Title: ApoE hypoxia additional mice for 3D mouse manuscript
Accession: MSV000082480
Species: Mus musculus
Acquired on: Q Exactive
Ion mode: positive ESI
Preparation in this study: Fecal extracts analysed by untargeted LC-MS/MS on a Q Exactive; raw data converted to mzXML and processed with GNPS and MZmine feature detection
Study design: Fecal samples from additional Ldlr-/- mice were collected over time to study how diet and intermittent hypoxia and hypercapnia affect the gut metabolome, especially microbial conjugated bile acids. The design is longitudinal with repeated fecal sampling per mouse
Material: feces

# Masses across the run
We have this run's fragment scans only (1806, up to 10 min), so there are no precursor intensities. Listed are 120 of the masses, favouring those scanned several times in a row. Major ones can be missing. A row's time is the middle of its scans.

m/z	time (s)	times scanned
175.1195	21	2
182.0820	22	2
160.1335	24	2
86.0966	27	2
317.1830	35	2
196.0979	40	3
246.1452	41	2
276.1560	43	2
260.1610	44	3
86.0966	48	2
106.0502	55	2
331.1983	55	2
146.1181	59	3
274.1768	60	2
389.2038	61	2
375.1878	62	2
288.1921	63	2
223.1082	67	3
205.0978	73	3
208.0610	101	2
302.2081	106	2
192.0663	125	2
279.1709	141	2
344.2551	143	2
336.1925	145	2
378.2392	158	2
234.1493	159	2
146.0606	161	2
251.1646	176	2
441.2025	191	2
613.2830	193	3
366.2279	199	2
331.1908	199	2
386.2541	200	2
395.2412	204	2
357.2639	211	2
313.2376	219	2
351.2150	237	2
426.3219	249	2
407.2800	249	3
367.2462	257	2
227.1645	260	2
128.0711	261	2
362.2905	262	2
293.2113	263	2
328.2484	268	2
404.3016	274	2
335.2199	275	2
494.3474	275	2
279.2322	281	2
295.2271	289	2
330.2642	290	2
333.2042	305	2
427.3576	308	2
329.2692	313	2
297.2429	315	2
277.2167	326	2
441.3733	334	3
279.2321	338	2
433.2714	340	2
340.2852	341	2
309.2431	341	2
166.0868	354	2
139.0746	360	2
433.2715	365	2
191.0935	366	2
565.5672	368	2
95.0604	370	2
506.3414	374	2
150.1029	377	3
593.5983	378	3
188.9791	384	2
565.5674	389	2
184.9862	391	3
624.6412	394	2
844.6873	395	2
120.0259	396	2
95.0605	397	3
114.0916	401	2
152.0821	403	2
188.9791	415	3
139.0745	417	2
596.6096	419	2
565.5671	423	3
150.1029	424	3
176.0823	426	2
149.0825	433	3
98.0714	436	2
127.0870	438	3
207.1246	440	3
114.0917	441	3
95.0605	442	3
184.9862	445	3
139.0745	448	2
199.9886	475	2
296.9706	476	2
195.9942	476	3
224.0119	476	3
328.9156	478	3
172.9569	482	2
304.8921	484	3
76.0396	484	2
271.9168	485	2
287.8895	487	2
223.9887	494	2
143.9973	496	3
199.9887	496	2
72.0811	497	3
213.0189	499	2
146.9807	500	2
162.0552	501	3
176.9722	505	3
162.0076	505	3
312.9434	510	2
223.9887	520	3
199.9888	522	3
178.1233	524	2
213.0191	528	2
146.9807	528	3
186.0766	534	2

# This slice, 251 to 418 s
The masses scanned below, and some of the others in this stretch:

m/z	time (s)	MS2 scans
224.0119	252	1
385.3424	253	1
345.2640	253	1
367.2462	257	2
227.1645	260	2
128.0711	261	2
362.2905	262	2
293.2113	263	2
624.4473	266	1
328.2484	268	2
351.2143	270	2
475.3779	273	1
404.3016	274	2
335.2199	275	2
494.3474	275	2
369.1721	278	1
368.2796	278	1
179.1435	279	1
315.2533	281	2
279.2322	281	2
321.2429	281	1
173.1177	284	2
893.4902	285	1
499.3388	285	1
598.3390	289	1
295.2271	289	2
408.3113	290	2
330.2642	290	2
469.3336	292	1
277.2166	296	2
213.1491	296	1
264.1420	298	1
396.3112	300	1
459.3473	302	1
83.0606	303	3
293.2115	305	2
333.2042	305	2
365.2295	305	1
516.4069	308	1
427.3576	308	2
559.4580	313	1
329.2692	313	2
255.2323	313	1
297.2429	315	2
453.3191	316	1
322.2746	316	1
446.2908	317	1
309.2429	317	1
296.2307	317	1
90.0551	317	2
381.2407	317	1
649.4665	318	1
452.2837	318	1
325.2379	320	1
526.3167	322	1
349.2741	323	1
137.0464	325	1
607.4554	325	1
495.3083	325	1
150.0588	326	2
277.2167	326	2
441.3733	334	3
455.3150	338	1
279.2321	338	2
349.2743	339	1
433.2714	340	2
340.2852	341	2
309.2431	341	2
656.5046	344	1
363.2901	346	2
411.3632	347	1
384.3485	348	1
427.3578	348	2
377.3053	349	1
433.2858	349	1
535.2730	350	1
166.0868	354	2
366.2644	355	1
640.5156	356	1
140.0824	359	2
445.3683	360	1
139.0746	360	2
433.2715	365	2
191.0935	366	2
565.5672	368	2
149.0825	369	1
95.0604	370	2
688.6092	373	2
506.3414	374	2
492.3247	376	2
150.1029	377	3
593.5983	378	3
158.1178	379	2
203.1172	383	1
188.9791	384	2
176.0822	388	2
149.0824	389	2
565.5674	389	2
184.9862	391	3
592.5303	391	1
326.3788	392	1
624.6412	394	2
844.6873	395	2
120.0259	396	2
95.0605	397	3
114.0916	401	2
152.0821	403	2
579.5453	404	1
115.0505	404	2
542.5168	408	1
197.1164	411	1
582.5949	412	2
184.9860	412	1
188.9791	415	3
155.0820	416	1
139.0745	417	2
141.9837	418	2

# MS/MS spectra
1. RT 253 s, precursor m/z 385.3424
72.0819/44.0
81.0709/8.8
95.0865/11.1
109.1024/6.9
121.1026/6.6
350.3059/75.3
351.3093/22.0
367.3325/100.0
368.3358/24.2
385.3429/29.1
Likely formula C22H44N2O3 ([M+H]+, ion C22H45N2O3+).
Peak assignments: m/z 385.3429 precursor | m/z 367.3325 C22H43N2O2+ (H2O lost) | m/z 350.3059 C22H40NO2+ (H2O + NH3 lost) | m/z 121.1026 C9H13+ | m/z 109.1024 C8H13+ | m/z 95.0865 C7H11+ | m/z 81.0709 C6H9+ | m/z 72.0819 C4H10N+

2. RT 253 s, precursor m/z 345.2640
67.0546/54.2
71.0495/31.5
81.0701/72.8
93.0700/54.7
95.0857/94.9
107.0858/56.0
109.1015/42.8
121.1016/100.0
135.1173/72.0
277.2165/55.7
Likely formula C19H36O5 ([M+H]+, ion C19H37O5+). Class: Fatty Acyls.
Peak assignments: m/z 277.2165 C18H29O2+ | m/z 135.1173 C10H15+ | m/z 121.1016 C9H13+ | m/z 109.1015 C8H13+ | m/z 107.0858 C8H11+ | m/z 95.0857 C7H11+ | m/z 93.0700 C7H9+ | m/z 81.0701 C6H9+ | m/z 71.0495 C4H7O+ | m/z 67.0546 C5H7+

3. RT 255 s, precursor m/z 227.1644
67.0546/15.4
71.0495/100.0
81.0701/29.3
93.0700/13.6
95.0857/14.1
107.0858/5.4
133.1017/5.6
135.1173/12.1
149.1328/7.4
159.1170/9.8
Composition C13H23O3+; not identified further.
Peak assignments: m/z 159.1170 C12H15+ | m/z 149.1328 C11H17+ (C2H6O3 lost) | m/z 135.1173 C10H15+ (C3H8O3 lost) | m/z 133.1017 C10H13+ | m/z 107.0858 C8H11+ | m/z 95.0857 C7H11+ | m/z 93.0700 C7H9+ | m/z 81.0701 C6H9+ | m/z 71.0495 C4H7O+ | m/z 67.0546 C5H7+

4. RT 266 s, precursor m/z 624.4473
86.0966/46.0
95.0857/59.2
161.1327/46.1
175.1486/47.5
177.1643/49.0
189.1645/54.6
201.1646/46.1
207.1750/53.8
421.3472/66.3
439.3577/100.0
Composition C35H62NO8+; not identified further.
Peak assignments: m/z 207.1750 C14H23O+ | m/z 201.1646 C15H21+ | m/z 189.1645 C14H21+ | m/z 177.1643 C13H21+ | m/z 175.1486 C13H19+ | m/z 161.1327 C12H17+ | m/z 95.0857 C7H11+

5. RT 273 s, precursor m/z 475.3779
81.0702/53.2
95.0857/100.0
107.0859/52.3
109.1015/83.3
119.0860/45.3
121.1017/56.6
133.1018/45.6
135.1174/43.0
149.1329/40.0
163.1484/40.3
By mass alone: 163.1484 C12H19+, 149.1329 C11H17+, 135.1174 C10H15+, 133.1018 C10H13+, 121.1017 C9H13+, 119.0860 C9H11+, 109.1015 C8H13+, 107.0859 C8H11+, 95.0857 C7H11+, 81.0702 C6H9+. No formula scored well. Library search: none.

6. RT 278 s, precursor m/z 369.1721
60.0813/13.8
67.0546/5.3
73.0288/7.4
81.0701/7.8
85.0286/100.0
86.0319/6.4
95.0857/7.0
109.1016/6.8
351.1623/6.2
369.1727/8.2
By mass alone: 109.1016 C8H13+, 95.0857 C7H11+, 85.0286 C4H5O2+, 81.0701 C6H9+, 73.0288 C3H5O2+, 67.0546 C5H7+, 60.0813 C3H10N+. No formula scored well. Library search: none.

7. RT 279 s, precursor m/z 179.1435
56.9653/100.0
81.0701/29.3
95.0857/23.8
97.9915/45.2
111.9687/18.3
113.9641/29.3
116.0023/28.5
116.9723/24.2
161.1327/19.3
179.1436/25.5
Best ion formula, uncertain: C12H19O+. Possibly formed in the source. Some main peaks are unassigned, so the spectrum may be mixed.

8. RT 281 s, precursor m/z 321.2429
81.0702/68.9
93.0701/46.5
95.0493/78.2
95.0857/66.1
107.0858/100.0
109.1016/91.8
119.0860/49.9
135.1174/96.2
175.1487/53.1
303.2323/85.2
Likely formula C20H32O3 ([M+H]+, ion C20H33O3+).
Peak assignments: m/z 303.2323 C20H31O2+ (H2O lost) | m/z 175.1487 C13H19+ | m/z 135.1174 C10H15+ | m/z 119.0860 C9H11+ | m/z 109.1016 C8H13+ | m/z 107.0858 C8H11+ | m/z 95.0857 C7H11+ | m/z 95.0493 C6H7O+ | m/z 93.0701 C7H9+ | m/z 81.0702 C6H9+

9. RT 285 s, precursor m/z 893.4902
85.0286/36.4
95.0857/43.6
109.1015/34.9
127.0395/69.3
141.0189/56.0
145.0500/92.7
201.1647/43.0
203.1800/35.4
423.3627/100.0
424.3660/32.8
Best ion formula, uncertain: C47H73O16+.
Peak assignments: m/z 423.3627 C30H47O+ | m/z 203.1800 C15H23+ | m/z 201.1647 C15H21+ | m/z 145.0500 C6H9O4+ | m/z 141.0189 C6H5O4+ | m/z 127.0395 C6H7O3+ | m/z 109.1015 C8H13+ | m/z 95.0857 C7H11+ | m/z 85.0286 C4H5O2+

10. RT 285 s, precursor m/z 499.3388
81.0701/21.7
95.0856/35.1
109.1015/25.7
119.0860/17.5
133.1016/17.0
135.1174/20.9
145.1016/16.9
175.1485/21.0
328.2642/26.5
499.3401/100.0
Ranked ion formulas (unconfirmed): C26H47N2O7+, score 0.65. If C26H47N2O7+: fragments: 175.1485 C13H19+, 145.1016 C11H13+, 135.1174 C10H15+, 133.1016 C10H13+, 119.0860 C9H11+, 109.1015 C8H13+, 95.0856 C7H11+, 81.0701 C6H9+. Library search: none.

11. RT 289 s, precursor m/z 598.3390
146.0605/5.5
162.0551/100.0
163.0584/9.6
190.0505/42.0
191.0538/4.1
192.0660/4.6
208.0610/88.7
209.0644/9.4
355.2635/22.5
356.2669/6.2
No formula scored well. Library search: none. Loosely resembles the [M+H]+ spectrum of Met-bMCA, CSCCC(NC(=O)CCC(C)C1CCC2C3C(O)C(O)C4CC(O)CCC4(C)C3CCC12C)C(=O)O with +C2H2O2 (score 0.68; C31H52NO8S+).

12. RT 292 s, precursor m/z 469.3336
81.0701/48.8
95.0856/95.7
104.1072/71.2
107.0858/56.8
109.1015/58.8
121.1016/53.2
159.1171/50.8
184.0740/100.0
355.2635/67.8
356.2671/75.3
By mass alone: 159.1171 C12H15+, 121.1016 C9H13+, 109.1015 C8H13+, 107.0858 C8H11+, 104.1072 C5H14NO+, 95.0856 C7H11+, 81.0701 C6H9+. No formula scored well. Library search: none.

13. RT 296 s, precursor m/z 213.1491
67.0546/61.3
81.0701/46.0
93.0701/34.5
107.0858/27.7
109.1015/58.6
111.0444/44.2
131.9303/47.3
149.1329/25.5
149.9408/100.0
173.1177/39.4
Composition C12H21O3+; not identified further.
Peak assignments: m/z 173.1177 C9H17O3+ (C3H4 lost) | m/z 149.1329 C11H17+ (CH2O2 + H2O lost) | m/z 111.0444 C6H7O2+ | m/z 109.1015 C8H13+ | m/z 107.0858 C8H11+ | m/z 93.0701 C7H9+ | m/z 81.0701 C6H9+ | m/z 67.0546 C5H7+

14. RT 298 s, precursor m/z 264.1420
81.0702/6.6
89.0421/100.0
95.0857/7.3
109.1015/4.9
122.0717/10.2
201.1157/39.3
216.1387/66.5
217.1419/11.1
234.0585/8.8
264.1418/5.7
Best ion formula, uncertain: C15H22NOS+.
Peak assignments: m/z 264.1418 precursor | m/z 216.1387 C14H18NO+ (CH4S lost) | m/z 201.1157 C13H15NO+• | m/z 109.1015 C8H13+ | m/z 95.0857 C7H11+ | m/z 89.0421 C4H9S+ | m/z 81.0702 C6H9+

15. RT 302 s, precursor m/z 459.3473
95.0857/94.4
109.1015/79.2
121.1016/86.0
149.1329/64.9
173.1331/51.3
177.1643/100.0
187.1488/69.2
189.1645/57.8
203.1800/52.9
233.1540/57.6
By mass alone: 173.1331 C13H17+, 149.1329 C11H17+, 121.1016 C9H13+, 109.1015 C8H13+, 95.0857 C7H11+. No formula scored well. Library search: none.

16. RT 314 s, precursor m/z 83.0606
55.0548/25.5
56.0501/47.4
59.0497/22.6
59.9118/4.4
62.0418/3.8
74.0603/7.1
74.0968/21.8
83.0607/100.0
Composition C4H7N2+; not identified further. Possibly formed in the source.

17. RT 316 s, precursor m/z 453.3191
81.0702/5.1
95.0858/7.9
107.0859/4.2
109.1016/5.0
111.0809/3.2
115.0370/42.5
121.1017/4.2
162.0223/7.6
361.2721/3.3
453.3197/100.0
Best ion formula, uncertain: C24H46NaO6+.
Peak assignments: m/z 453.3197 precursor | m/z 361.2721 C21H38NaO3+ (C3H8O3 lost) | m/z 121.1017 C9H13+ | m/z 115.0370 C3H8NaO3+ | m/z 111.0809 C7H11O+ | m/z 109.1016 C8H13+ | m/z 107.0859 C8H11+ | m/z 95.0858 C7H11+ | m/z 81.0702 C6H9+

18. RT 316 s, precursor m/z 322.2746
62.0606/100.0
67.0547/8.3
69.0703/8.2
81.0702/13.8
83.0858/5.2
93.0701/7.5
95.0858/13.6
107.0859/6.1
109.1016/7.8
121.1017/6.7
Tentatively the lipid NAE 18:3 (C20H35NO2, [M+H]+).
Peak assignments: m/z 121.1017 C9H13+ | m/z 109.1016 C8H13+ | m/z 107.0859 C8H11+ | m/z 95.0858 C7H11+ | m/z 93.0701 C7H9+ | m/z 83.0858 C6H11+ | m/z 81.0702 C6H9+ | m/z 69.0703 C5H9+ | m/z 67.0547 C5H7+ | m/z 62.0606 C2H8NO+

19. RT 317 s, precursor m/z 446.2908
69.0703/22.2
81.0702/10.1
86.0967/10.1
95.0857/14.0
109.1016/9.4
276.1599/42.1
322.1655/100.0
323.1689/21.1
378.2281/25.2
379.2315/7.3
Likely formula C26H39NO5 ([M+H]+, ion C26H40NO5+).
Peak assignments: m/z 378.2281 C21H32NO5+ (C5H8 lost) | m/z 322.1655 C17H24NO5+ | m/z 276.1599 C16H22NO3+ | m/z 109.1016 C8H13+ | m/z 95.0857 C7H11+ | m/z 86.0967 C5H12N+ | m/z 81.0702 C6H9+ | m/z 69.0703 C5H9+

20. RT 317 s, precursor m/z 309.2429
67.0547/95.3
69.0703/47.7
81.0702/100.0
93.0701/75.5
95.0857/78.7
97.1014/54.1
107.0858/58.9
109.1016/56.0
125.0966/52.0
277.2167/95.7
Tentatively the lipid FA 18:3;O methyl ester (C19H32O3, [M+H]+).
Peak assignments: m/z 277.2167 C18H29O2+ (CH4O lost) | m/z 125.0966 C8H13O+ | m/z 109.1016 C8H13+ | m/z 107.0858 C8H11+ | m/z 97.1014 C7H13+ | m/z 95.0857 C7H11+ | m/z 93.0701 C7H9+ | m/z 81.0702 C6H9+ | m/z 69.0703 C5H9+ | m/z 67.0547 C5H7+

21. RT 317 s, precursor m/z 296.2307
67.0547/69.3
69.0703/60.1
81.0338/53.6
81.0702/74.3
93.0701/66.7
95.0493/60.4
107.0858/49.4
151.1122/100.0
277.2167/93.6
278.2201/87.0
Likely formula C18H30O3 ([M+H]+, ion C18H31O3+). The selected precursor is its M+1 isotope peak.

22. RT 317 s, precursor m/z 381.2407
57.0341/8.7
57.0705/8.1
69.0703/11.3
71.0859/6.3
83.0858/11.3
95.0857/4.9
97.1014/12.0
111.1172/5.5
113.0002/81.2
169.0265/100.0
Best ion formula, uncertain: C18H38O6P+. This ion alone may not settle the call.
Peak assignments: m/z 169.0265 C4H10O5P+ | m/z 113.0002 CH6O4P+ | m/z 111.1172 C8H15+ | m/z 97.1014 C7H13+ | m/z 95.0857 C7H11+ | m/z 83.0858 C6H11+ | m/z 71.0859 C5H11+ | m/z 69.0703 C5H9+ | m/z 57.0705 C4H9+ | m/z 57.0341 C3H5O+

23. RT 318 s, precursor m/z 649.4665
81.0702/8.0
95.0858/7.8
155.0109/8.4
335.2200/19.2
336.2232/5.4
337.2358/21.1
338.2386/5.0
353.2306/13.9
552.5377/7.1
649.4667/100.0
Best ion formula, uncertain: C38H65O8+. This ion alone may not settle the call.

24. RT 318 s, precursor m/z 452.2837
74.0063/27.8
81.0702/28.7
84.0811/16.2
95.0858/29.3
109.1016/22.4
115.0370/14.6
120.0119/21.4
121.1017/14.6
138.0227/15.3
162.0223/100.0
[M+H]+ of C25H41NO4S; best candidate, uncertain: CC(=O)NC(CS(=O)CC=C(C)CCC=C(C)CCC=C(C)CCC=C(C)C)C(=O)O.
Possible structures for C25H41NO4S [M+H]+ (probability): CC(=O)NC(CS(=O)CC=C(C)CCC=C(C)CCC=C(C)CCC=C(C)C)C(=O)O (0.51) | something else (0.49)
Peak assignments: m/z 162.0223 C5H8NO3S+ | m/z 138.0227 C3H8NO3S+ | m/z 121.1017 C9H13+ | m/z 120.0119 C3H6NO2S+ | m/z 109.1016 C8H13+ | m/z 95.0858 C7H11+ | m/z 84.0811 C5H10N+ | m/z 81.0702 C6H9+ | m/z 74.0063 C2H4NS+

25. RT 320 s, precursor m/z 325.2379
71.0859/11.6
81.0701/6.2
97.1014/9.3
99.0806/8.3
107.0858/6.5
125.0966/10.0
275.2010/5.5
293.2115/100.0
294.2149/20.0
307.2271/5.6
Tentatively the lipid FA 18:3;O2 methyl ester (C19H32O4, [M+H]+).
Peak assignments: m/z 307.2271 C19H31O3+ (H2O lost) | m/z 293.2115 C18H29O3+ (CH4O lost) | m/z 275.2010 C18H27O2+ | m/z 125.0966 C8H13O+ | m/z 107.0858 C8H11+ | m/z 99.0806 C6H11O+ | m/z 97.1014 C7H13+ | m/z 81.0701 C6H9+ | m/z 71.0859 C5H11+

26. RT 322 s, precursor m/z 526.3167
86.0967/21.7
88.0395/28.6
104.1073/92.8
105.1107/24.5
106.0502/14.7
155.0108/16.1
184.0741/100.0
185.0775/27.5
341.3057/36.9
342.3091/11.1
Tentatively the lipid LPS 18:0 (C24H48NO9P, [M+H]+).
Peak assignments: m/z 341.3057 C21H41O3+ | m/z 184.0741 C5H15NO4P+ | m/z 155.0108 C3H8O5P+ | m/z 106.0502 C3H8NO3+ | m/z 104.1073 C5H14NO+ | m/z 88.0395 C3H6NO2+ | m/z 86.0967 C5H12N+

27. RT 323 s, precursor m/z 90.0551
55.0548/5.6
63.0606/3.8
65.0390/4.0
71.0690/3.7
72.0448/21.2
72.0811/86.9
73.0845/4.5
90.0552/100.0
Composition C3H8NO2+; not identified further.

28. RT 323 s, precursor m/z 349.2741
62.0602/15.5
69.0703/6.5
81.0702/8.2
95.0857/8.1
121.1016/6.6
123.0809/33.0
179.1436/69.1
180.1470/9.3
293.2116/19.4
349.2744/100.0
[M+H]+ of C22H36O3; a weak lead is 12,15-Epoxy-13,14-dimethyleicosa-10,12,14-trienoic acid, CCCCCc1oc(C=CCCCCCCCCC(=O)O)c(C)c1C or something close to it.
Peak assignments: m/z 349.2744 precursor | m/z 293.2116 C18H29O3+ (C4H8 lost) | m/z 179.1436 C12H19O+ | m/z 123.0809 C8H11O+ | m/z 121.1016 C9H13+ | m/z 95.0857 C7H11+ | m/z 81.0702 C6H9+ | m/z 69.0703 C5H9+

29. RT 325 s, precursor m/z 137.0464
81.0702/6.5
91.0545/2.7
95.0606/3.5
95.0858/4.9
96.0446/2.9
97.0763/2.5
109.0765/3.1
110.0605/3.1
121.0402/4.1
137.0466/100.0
Best ion formula, uncertain: C5H5N4O+. A better scan would help confirm this.

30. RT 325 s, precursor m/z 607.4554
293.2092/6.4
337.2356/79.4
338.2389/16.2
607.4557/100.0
Best ion formula, uncertain: C34H64NaO7+.
Peak assignments: m/z 607.4557 precursor | m/z 337.2356 C18H34NaO4+ | m/z 293.2092 C16H30NaO3+

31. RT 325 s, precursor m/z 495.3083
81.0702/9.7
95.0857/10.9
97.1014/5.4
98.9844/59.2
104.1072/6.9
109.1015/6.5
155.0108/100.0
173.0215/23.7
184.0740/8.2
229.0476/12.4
Likely formula C24H47O8P ([M+H]+, ion C24H48O8P+).
Peak assignments: m/z 229.0476 C6H14O7P+ | m/z 173.0215 C3H10O6P+ | m/z 155.0108 C3H8O5P+ | m/z 109.1015 C8H13+ | m/z 98.9844 H4O4P+ | m/z 97.1014 C7H13+ | m/z 95.0857 C7H11+ | m/z 81.0702 C6H9+

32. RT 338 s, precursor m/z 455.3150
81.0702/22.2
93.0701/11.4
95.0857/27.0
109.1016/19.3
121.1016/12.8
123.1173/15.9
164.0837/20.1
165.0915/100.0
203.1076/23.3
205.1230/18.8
[M+H]+ of C29H42O4; a weak lead is 13'-carboxy-alpha-tocotrienol, CC(=CCCC(C)=CCCC1(C)CCc2c(C)c(O)c(C)c(C)c2O1)CCC=C(C)C(=O)O or something close to it.
Possible structures for C29H42O4 [M+H]+ (probability): 13'-carboxy-alpha-tocotrienol, CC(=CCCC(C)=CCCC1(C)CCc2c(C)c(O)c(C)c(C)c2O1)CCC=C(C)C(=O)O (0.36) | CC(=CCCC1(C)CCc2cc(O)c(C)c(C)c2O1)CCC=C(C)CC(C)C=C(C)C(=O)O (0.07) | something else (0.57)
Peak assignments: m/z 205.1230 C13H17O2+ | m/z 203.1076 C13H15O2+ | m/z 165.0915 C10H13O2+ | m/z 164.0837 C10H12O2+• | m/z 123.1173 C9H15+ | m/z 121.1016 C9H13+ | m/z 109.1016 C8H13+ | m/z 95.0857 C7H11+ | m/z 93.0701 C7H9+ | m/z 81.0702 C6H9+

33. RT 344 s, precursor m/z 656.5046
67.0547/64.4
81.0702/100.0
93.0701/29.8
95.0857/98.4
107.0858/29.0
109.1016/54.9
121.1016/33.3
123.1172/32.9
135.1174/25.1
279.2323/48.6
Ranked ion formulas (unconfirmed): C44H66NO3+, score 0.69. If C44H66NO3+: fragment formulas: 279.2323 C18H31O2+, 135.1174 C10H15+, 123.1172 C9H15+, 121.1016 C9H13+, 109.1016 C8H13+, 107.0858 C8H11+, 95.0857 C7H11+, 93.0701 C7H9+, 81.0702 C6H9+, 67.0547 C5H7+. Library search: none.

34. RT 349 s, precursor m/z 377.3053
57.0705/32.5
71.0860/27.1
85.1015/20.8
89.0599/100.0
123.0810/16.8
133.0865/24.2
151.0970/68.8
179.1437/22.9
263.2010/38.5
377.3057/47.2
Best ion formula, uncertain: C24H41O3+.
Peak assignments: m/z 377.3057 precursor | m/z 263.2010 C17H27O2+ | m/z 179.1437 C12H19O+ | m/z 123.0810 C8H11O+ | m/z 85.1015 C6H13+ | m/z 71.0860 C5H11+ | m/z 57.0705 C4H9+

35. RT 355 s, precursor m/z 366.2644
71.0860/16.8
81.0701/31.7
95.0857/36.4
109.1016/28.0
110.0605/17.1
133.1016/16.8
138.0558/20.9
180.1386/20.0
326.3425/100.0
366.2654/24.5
Composition C21H36NO4+; not identified further.
Peak assignments: m/z 366.2654 precursor | m/z 180.1386 C11H18NO+ | m/z 138.0558 C7H8NO2+ | m/z 133.1016 C10H13+ | m/z 110.0605 C6H8NO+ | m/z 109.1016 C8H13+ | m/z 95.0857 C7H11+ | m/z 81.0701 C6H9+ | m/z 71.0860 C5H11+

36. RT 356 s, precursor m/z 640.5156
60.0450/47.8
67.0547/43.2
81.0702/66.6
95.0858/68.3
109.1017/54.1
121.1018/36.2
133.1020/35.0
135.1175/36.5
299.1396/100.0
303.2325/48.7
By mass alone: 135.1175 C10H15+, 133.1020 C10H13+, 121.1018 C9H13+, 109.1017 C8H13+, 95.0858 C7H11+, 81.0702 C6H9+, 67.0547 C5H7+, 60.0450 C2H6NO+. No formula scored well. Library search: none.

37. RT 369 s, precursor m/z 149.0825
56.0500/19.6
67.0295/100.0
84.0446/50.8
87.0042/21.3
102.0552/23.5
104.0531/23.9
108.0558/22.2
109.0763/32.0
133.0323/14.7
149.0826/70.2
Composition C7H9N4+; not identified further. A better scan would help confirm this.
Peak assignments: m/z 149.0826 precursor | m/z 109.0763 C6H9N2+ (CN2 lost) | m/z 108.0558 C5H6N3+ (C2H3N lost) | m/z 67.0295 C3H3N2+ (C4H6N2 lost) | m/z 56.0500 C3H6N+ (C4H3N3 lost)

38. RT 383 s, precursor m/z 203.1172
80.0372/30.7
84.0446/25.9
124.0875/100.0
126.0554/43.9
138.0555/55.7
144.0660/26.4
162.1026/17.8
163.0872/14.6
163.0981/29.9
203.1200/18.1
By mass alone: 163.0981 C8H11N4+, 162.1026 C9H12N3+, 144.0660 C6H10NO3+, 84.0446 C4H6NO+. No formula scored well. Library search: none.

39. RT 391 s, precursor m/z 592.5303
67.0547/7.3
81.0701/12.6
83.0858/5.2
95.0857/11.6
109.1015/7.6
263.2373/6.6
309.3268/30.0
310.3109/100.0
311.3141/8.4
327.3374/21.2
By mass alone: 109.1015 C8H13+, 95.0857 C7H11+, 83.0858 C6H11+, 81.0701 C6H9+, 67.0547 C5H7+. No formula scored well. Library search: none.

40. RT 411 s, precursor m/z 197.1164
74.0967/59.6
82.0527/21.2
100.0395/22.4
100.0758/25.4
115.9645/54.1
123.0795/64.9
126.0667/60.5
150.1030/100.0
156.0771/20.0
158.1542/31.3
By mass alone: 156.0771 C6H10N3O2+, 150.1030 C8H12N3+, 126.0667 C5H8N3O+, 74.0967 C4H12N+. No formula scored well. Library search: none.

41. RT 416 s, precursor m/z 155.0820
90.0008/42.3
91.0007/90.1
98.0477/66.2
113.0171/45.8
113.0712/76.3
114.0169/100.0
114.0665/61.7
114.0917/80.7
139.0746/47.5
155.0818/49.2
Likely formula C7H10N2O2 ([M+H]+, ion C7H11N2O2+).

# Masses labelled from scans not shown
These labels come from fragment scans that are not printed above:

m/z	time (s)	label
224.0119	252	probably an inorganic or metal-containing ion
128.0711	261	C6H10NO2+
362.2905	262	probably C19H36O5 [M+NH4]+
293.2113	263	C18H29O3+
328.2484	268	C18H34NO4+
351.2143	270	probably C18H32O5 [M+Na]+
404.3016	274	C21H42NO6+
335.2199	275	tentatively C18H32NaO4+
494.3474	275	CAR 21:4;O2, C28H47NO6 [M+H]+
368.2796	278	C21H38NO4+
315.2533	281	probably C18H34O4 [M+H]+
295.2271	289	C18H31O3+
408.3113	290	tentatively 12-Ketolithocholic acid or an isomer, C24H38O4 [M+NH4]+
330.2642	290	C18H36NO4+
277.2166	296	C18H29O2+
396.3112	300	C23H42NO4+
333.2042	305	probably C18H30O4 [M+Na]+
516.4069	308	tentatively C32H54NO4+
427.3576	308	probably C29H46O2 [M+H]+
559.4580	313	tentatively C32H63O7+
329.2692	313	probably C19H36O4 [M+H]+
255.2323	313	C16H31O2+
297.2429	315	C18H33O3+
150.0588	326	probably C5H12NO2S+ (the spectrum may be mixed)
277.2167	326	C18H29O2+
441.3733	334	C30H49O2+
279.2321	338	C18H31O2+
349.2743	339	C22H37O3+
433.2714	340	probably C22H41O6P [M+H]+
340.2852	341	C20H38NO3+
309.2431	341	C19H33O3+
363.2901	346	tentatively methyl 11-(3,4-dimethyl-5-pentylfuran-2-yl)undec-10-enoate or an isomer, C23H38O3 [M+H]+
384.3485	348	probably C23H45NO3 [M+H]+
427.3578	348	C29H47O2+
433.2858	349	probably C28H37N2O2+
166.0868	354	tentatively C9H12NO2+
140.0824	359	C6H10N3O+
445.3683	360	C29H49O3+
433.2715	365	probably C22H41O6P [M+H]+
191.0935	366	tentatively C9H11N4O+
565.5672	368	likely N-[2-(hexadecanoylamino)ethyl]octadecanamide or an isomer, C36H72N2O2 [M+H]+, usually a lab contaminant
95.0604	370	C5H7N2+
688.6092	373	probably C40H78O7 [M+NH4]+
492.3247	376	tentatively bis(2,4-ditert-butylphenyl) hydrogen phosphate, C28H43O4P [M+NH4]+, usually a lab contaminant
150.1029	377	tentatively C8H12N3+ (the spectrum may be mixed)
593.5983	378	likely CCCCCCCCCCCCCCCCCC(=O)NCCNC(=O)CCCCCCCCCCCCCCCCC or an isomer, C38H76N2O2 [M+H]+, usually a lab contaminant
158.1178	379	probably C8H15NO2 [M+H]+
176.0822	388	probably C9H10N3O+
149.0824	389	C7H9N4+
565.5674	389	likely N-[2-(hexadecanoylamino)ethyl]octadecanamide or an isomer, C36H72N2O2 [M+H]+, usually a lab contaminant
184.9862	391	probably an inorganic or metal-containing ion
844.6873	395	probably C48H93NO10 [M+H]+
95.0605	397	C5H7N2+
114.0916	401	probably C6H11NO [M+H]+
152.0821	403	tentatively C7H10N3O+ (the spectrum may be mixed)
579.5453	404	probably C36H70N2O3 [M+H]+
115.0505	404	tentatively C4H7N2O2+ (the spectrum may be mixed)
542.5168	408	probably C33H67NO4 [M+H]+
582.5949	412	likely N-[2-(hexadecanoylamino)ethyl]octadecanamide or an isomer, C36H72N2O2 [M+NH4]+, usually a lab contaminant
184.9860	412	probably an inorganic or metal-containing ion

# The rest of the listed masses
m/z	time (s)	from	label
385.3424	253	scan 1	probably C22H44N2O3 [M+H]+
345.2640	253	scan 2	probably C19H36O5 [M+H]+
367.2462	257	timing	probably [M+Na]+ of the molecule that gives 345.2640 (C19H36O5)
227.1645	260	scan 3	C13H23O3+
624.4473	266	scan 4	C35H62NO8+
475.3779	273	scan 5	unassigned
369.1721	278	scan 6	unassigned
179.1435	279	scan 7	tentatively C12H19O+ (the spectrum may be mixed)
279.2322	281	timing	probably [M+H-2H2O]+ of the molecule that gives 315.2533 (C18H34O4)
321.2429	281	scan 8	probably C20H32O3 [M+H]+
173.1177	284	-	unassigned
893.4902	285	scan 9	tentatively C47H73O16+
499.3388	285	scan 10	unassigned
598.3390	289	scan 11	unassigned
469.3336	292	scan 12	unassigned
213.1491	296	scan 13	C12H21O3+
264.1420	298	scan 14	tentatively C15H22NOS+
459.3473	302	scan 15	unassigned
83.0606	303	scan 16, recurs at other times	probably C4H7N2+ (perhaps background, or a peak's tail)
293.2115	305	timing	probably [M+H-H2O]+ of the molecule that gives 333.2042 (C18H30O4)
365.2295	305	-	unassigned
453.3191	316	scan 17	tentatively C24H46NaO6+
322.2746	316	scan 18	tentatively NAE 18:3, C20H35NO2 [M+H]+
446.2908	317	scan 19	probably C26H39NO5 [M+H]+
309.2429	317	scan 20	tentatively FA 18:3;O methyl ester, C19H32O3 [M+H]+
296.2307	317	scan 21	perhaps an isotope peak of C18H31O3+
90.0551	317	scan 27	probably C3H8NO2+
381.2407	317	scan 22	tentatively C18H38O6P+
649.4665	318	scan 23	tentatively C38H65O8+
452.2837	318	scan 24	tentatively CC(=O)NC(CS(=O)CC=C(C)CCC=C(C)CCC=C(C)CCC=C(C)C)C(=O)O, C25H41NO4S [M+H]+
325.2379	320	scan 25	tentatively FA 18:3;O2 methyl ester, C19H32O4 [M+H]+
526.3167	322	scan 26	tentatively LPS 18:0, C24H48NO9P [M+H]+
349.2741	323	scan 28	tentatively 12,15-Epoxy-13,14-dimethyleicosa-10,12,14-trienoic acid or an isomer, C22H36O3 [M+H]+
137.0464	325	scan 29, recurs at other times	tentatively C5H5N4O+ (perhaps background, or a peak's tail)
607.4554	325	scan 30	tentatively C34H64NaO7+
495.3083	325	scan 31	probably C24H47O8P [M+H]+
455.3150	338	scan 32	tentatively 13'-carboxy-alpha-tocotrienol or an isomer, C29H42O4 [M+H]+
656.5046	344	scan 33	unassigned
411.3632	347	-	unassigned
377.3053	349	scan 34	tentatively C24H41O3+
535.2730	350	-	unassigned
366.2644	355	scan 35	C21H36NO4+
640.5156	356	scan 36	unassigned
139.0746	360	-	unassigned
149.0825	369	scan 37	probably C7H9N4+
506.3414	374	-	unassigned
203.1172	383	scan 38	unassigned
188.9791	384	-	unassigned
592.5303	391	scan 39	unassigned
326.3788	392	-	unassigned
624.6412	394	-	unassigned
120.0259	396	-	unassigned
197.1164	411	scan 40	unassigned
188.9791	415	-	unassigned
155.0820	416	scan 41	probably C7H10N2O2 [M+H]+
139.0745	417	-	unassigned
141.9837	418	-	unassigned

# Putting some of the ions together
- At 253 s, 2 masses probably come from one molecule, C19H36O5: 345.2640 [M+H]+ and 367.2462 [M+Na]+.
- At 281 s, 2 masses probably come from one molecule, C18H34O4: 315.2533 [M+H]+ and 279.2322 [M+H-2H2O]+.
- At 305 s, 2 masses probably come from one molecule, C18H30O4: 333.2042 [M+Na]+ and 293.2115 [M+H-H2O]+.